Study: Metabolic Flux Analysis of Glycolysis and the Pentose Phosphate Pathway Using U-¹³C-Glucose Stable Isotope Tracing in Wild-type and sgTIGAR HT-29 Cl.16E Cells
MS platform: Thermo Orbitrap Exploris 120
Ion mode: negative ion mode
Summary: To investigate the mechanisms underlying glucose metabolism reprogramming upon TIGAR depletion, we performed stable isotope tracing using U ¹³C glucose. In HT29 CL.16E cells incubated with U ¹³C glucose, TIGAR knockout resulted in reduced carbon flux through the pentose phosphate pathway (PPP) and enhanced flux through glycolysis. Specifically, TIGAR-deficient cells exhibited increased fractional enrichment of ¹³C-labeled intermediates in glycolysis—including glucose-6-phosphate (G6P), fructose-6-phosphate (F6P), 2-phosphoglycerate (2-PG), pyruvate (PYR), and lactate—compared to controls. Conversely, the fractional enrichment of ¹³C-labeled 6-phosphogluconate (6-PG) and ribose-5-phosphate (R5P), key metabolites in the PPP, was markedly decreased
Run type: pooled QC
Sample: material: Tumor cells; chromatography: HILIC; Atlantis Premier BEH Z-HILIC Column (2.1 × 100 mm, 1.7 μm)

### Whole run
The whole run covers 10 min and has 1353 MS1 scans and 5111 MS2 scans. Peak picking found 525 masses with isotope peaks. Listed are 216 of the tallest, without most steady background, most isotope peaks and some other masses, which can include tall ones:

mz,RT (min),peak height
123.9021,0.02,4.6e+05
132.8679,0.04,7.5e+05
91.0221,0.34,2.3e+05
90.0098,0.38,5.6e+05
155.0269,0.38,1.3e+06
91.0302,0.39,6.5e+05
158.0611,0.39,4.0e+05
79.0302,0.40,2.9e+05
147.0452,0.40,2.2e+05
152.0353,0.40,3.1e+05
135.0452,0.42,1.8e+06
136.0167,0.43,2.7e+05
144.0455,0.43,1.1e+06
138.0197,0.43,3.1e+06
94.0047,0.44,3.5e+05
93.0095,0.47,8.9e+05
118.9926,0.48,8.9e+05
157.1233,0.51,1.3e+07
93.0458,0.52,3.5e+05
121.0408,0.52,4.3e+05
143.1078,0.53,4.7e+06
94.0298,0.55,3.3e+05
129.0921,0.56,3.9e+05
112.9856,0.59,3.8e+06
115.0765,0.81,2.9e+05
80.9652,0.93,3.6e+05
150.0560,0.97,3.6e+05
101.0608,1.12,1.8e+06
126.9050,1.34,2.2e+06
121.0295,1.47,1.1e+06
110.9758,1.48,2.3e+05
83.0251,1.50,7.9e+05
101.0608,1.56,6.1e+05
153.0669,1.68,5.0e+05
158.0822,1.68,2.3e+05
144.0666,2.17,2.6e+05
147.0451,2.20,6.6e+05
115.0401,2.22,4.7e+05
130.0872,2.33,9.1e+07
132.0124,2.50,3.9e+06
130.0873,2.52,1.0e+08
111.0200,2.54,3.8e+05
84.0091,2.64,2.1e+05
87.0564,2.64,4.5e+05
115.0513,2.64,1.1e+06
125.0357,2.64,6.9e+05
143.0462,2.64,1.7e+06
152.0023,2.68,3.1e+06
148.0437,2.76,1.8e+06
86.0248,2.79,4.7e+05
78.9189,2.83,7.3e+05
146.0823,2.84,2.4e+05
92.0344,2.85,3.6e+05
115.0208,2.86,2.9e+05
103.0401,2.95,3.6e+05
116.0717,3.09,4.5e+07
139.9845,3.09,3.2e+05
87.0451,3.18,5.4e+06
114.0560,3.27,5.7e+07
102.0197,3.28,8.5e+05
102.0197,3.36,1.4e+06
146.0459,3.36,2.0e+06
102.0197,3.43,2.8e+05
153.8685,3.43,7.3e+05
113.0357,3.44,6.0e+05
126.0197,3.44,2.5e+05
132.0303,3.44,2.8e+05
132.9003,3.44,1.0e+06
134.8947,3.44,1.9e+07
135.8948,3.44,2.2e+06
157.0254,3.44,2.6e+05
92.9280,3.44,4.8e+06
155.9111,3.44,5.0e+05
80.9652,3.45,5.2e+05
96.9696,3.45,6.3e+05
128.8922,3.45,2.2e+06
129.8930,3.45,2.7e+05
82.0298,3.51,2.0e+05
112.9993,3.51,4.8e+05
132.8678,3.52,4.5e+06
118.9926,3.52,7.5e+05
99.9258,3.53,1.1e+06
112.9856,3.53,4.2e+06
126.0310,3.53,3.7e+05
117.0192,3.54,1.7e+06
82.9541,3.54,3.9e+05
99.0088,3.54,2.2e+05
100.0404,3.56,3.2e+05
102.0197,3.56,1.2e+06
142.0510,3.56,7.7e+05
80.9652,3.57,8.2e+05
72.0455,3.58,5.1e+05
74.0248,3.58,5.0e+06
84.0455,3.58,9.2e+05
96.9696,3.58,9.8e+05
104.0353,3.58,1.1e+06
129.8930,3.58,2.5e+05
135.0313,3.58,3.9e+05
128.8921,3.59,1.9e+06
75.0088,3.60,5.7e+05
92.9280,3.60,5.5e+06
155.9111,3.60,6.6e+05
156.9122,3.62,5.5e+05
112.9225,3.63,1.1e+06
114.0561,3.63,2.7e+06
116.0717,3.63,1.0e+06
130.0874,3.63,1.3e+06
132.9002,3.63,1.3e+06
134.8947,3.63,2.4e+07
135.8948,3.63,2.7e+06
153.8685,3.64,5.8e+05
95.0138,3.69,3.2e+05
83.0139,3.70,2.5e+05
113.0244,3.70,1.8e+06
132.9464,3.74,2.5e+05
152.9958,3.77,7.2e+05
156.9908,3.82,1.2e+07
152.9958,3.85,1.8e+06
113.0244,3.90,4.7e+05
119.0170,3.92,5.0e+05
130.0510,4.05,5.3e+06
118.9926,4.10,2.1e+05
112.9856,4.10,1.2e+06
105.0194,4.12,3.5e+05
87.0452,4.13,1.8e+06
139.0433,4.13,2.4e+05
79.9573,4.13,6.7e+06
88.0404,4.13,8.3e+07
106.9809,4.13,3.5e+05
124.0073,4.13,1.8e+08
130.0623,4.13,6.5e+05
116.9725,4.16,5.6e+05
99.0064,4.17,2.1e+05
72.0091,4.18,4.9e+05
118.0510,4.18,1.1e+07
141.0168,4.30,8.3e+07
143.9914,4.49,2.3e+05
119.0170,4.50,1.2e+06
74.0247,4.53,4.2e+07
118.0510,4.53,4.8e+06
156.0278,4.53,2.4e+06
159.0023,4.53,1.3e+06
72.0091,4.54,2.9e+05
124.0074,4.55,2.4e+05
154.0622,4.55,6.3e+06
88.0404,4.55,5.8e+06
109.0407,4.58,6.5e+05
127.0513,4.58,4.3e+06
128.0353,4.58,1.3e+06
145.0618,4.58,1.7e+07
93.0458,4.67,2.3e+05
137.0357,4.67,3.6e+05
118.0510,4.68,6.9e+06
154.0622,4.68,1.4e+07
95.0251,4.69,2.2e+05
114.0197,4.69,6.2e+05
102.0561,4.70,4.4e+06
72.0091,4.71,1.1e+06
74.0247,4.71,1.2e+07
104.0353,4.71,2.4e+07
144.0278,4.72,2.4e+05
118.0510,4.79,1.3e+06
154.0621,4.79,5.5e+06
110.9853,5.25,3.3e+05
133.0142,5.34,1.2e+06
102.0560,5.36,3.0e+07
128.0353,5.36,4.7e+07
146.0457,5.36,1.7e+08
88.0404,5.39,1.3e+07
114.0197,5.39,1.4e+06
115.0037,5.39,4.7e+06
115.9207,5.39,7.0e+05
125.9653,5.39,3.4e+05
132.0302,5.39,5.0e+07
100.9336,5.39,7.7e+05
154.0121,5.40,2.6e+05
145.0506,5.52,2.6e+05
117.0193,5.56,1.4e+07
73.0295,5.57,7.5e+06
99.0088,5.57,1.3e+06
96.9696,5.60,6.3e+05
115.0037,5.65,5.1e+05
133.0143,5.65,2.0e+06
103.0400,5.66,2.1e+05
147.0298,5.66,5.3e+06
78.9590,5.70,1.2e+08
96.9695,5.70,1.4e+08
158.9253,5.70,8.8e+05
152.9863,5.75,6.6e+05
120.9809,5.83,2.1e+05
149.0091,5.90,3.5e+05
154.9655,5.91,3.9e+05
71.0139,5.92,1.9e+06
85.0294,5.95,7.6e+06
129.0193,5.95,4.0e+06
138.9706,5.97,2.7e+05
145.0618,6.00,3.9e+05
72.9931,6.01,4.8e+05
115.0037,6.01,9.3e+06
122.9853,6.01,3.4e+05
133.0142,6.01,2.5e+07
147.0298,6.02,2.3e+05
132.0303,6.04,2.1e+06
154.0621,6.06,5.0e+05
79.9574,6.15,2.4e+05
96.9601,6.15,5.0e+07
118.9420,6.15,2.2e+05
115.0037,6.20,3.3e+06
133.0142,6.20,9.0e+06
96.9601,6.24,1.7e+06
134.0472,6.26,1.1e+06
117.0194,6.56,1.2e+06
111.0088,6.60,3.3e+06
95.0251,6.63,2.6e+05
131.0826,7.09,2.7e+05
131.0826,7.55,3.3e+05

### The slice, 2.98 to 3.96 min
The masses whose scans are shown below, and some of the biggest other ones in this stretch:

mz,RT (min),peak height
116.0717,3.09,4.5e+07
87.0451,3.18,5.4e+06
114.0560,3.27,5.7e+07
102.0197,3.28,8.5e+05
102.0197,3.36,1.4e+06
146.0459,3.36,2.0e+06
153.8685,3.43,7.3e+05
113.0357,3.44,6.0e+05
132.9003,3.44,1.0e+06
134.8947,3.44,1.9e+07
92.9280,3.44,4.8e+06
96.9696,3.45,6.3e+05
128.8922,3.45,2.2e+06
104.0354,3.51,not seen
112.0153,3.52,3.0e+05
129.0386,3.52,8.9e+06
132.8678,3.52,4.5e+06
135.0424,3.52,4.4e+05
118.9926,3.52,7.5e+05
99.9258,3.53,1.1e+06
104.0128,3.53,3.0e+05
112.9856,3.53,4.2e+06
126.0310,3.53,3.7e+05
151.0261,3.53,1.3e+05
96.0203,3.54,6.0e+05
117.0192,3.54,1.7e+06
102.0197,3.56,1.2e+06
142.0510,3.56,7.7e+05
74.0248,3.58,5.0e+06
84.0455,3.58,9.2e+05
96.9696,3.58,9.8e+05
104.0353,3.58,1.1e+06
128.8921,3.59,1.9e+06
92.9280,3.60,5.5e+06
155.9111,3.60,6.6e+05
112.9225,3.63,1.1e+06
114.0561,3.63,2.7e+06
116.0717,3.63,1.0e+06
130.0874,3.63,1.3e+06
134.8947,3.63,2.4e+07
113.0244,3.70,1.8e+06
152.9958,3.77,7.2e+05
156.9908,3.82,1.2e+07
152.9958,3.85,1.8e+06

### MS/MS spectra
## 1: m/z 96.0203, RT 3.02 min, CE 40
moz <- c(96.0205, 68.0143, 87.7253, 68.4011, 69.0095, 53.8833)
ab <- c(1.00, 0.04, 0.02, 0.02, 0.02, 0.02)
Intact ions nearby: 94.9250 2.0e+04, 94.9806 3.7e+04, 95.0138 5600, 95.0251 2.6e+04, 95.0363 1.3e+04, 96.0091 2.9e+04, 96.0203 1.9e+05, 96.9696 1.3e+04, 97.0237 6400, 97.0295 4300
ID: Ion C3H2N3O-, likely [M-H]- of C3H3N3O; structure open.

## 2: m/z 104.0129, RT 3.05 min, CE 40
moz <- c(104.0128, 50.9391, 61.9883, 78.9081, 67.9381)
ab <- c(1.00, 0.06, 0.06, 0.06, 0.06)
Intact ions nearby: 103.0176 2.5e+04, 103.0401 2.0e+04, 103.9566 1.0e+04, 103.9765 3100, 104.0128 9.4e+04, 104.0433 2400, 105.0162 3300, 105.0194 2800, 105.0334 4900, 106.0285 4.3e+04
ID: Reads as inorganic or metal-containing ion.

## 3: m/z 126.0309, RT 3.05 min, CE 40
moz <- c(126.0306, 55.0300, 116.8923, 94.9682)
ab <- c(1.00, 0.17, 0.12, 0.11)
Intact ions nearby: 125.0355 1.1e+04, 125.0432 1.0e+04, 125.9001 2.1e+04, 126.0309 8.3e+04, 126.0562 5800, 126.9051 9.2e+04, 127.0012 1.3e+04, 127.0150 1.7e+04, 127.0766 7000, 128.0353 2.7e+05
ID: Ion C4H4N3O2-, likely [M-H]- of C4H5N3O2; structure open.

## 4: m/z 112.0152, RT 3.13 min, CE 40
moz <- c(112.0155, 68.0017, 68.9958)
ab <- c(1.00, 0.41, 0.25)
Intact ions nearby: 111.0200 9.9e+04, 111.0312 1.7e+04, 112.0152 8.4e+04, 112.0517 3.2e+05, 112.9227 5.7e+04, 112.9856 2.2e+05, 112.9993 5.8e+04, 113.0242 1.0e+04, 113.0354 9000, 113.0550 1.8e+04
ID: Ion C3H2N3O2-, likely [M-H]- of C3H3N3O2; structure open. The spectrum may be mixed.
Peak assignments: 68.0017 C2N2O-•; 112.0155 precursor

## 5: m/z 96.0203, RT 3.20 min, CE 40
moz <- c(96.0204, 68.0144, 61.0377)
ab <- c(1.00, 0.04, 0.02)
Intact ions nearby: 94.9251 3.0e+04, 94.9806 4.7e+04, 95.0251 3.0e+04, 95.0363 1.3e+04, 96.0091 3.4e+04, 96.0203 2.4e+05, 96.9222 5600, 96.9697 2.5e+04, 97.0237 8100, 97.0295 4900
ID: The ion is C3H2N3O-. A better scan would help confirm this.

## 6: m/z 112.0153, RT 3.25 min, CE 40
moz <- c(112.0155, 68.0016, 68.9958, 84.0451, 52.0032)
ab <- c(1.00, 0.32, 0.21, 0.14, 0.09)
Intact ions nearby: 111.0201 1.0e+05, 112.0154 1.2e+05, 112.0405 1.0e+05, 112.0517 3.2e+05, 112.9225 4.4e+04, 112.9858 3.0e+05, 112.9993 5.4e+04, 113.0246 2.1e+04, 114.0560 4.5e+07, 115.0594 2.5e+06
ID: Ion C3H2N3O2-, likely [M-H]- of C3H3N3O2; structure open. The spectrum may be mixed.

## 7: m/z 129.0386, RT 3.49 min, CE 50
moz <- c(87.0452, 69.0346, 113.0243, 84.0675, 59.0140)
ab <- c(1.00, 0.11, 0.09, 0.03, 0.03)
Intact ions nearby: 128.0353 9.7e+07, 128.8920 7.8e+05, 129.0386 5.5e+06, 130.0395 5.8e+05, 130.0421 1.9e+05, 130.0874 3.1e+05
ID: Small ions: 69.0346 C4H5O-. Formula: undetermined. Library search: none.

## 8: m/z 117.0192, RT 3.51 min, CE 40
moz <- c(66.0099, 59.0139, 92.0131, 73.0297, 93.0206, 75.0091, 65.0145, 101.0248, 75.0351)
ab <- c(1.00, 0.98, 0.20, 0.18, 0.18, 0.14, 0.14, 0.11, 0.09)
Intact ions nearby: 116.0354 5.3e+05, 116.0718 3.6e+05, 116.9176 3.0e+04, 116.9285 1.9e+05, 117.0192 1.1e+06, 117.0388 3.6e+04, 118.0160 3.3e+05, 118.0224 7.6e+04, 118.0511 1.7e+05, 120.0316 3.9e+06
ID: The ion is C4H5O4-. A better scan would help confirm this.

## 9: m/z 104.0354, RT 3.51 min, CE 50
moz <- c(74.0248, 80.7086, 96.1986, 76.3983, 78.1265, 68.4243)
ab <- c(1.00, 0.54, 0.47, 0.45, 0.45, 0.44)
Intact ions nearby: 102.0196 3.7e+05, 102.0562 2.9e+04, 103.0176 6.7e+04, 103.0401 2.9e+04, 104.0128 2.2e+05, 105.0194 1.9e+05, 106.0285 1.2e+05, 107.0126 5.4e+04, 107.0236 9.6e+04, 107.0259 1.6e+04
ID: The ion is C3H6NO3-. A better scan would help confirm this.

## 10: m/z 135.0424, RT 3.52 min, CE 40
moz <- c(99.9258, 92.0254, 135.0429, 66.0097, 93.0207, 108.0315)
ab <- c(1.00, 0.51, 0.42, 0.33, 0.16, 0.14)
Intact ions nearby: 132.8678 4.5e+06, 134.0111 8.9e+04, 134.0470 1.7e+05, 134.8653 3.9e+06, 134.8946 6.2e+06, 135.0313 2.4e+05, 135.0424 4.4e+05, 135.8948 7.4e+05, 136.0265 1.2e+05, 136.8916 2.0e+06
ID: Ion C4H3N6-, likely [M-H]- of C4H4N6; structure open. The spectrum may be mixed.

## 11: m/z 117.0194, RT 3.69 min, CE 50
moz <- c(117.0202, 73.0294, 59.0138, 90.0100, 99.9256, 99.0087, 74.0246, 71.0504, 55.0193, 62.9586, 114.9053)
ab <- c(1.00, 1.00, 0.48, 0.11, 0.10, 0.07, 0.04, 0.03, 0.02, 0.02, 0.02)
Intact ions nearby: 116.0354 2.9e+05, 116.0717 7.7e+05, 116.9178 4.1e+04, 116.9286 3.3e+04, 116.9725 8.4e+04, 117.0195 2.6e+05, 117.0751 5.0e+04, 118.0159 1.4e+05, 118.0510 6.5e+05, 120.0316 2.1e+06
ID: The ion is C4H5O4-.
Peak assignments: 59.0138 C2H3O2- (C2H2O2 lost); 73.0294 C3H5O2- (CO2 lost); 99.0087 C4H3O3- (H2O lost); 117.0202 precursor

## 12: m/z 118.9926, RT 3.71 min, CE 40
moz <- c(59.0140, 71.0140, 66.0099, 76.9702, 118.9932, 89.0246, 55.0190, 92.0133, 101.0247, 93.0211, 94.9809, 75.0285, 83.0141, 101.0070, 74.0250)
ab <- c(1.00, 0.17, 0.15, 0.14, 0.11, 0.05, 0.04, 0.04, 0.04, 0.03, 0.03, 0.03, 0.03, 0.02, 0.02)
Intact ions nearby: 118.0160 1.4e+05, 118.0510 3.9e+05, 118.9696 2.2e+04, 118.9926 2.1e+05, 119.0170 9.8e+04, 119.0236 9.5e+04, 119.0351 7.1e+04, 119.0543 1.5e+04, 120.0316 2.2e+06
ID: Small ions: 71.0140 C3H3O2-, 59.0140 C2H3O2-. Formula: undetermined. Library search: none. The spectrum may be mixed.

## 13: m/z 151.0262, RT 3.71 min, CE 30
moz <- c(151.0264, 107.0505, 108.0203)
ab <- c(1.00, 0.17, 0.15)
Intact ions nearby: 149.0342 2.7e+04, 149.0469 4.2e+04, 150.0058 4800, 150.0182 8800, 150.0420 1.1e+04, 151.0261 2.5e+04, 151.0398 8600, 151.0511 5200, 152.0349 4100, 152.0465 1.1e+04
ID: The ion is C5H3N4O2-. A better scan would help confirm this.

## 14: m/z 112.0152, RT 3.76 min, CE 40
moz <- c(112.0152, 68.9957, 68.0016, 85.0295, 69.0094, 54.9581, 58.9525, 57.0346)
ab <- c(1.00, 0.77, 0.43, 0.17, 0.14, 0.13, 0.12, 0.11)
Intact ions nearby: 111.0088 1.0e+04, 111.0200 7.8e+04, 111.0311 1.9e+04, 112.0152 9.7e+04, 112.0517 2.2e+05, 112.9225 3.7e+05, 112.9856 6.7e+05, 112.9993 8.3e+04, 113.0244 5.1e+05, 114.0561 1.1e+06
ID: Ion formula probably C3H2N3O2-. A better scan would help confirm this. The spectrum may be mixed.

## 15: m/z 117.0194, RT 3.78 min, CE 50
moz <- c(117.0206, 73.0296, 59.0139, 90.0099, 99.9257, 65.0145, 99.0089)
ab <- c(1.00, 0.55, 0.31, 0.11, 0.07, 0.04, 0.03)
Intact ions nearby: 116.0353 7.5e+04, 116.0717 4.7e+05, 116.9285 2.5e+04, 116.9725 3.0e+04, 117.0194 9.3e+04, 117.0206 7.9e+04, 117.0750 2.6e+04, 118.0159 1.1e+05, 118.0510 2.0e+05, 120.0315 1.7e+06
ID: The ion is C4H5O4-.
Peak assignments: 59.0139 C2H3O2- (C2H2O2 lost); 73.0296 C3H5O2- (CO2 lost); 99.0089 C4H3O3- (H2O lost); 117.0206 precursor

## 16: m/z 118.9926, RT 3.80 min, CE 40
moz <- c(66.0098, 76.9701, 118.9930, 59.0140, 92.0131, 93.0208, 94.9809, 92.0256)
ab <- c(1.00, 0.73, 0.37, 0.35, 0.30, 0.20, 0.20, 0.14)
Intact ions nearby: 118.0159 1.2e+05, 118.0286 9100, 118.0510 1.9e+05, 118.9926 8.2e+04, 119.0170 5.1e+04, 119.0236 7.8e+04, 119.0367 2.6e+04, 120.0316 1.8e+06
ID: Small ions: 59.0140 C2H3O2-. Formula: undetermined. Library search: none. The spectrum may be mixed.

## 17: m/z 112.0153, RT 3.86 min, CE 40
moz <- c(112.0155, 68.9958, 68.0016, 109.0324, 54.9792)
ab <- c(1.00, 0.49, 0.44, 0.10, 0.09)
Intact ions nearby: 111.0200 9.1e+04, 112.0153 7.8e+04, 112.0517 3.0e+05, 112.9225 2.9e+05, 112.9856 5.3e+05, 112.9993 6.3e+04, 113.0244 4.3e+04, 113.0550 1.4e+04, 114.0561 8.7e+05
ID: Ion C3H2N3O2-, likely [M-H]- of C3H3N3O2; structure open. The spectrum may be mixed.

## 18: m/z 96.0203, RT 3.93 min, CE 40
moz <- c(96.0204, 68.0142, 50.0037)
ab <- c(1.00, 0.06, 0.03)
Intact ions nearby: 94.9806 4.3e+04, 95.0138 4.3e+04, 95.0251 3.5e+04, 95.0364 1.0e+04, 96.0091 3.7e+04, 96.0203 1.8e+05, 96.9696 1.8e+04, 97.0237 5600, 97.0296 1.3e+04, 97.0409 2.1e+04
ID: The ion is C3H2N3O-. A better scan would help confirm this.

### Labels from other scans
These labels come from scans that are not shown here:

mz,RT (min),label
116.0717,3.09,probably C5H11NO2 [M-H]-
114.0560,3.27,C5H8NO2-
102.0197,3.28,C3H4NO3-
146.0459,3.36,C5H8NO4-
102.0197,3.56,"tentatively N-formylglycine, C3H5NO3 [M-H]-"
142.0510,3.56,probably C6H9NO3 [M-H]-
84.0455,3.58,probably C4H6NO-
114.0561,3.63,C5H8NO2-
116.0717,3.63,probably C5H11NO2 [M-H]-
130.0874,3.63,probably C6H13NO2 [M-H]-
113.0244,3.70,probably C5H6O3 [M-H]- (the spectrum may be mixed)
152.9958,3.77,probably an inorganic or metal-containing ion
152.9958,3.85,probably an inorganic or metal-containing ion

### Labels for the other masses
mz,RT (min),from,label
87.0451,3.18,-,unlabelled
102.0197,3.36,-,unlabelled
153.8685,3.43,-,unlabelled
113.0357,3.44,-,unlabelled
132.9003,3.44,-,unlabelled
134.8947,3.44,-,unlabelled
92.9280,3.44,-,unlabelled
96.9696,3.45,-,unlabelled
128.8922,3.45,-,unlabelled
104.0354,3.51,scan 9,"probably C3H6NO3- (not in the survey scan, so doubtful)"
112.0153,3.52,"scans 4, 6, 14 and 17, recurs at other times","probably C3H3N3O2 [M-H]- (the spectrum may be mixed) (perhaps background, or a peak's tail)"
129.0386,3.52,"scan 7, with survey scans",probably an isotope peak of 128.0353
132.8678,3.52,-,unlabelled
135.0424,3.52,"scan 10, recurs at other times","probably C4H4N6 [M-H]- (the spectrum may be mixed) (perhaps background, or a peak's tail)"
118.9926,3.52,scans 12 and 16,unlabelled
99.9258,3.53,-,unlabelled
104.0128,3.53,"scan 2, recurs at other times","probably an inorganic or metal-containing ion (perhaps background, or a peak's tail)"
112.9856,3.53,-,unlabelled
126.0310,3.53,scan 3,probably C4H5N3O2 [M-H]-
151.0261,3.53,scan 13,probably C5H3N4O2-
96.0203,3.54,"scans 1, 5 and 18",probably C3H3N3O [M-H]-
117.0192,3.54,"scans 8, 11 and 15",probably C4H5O4-
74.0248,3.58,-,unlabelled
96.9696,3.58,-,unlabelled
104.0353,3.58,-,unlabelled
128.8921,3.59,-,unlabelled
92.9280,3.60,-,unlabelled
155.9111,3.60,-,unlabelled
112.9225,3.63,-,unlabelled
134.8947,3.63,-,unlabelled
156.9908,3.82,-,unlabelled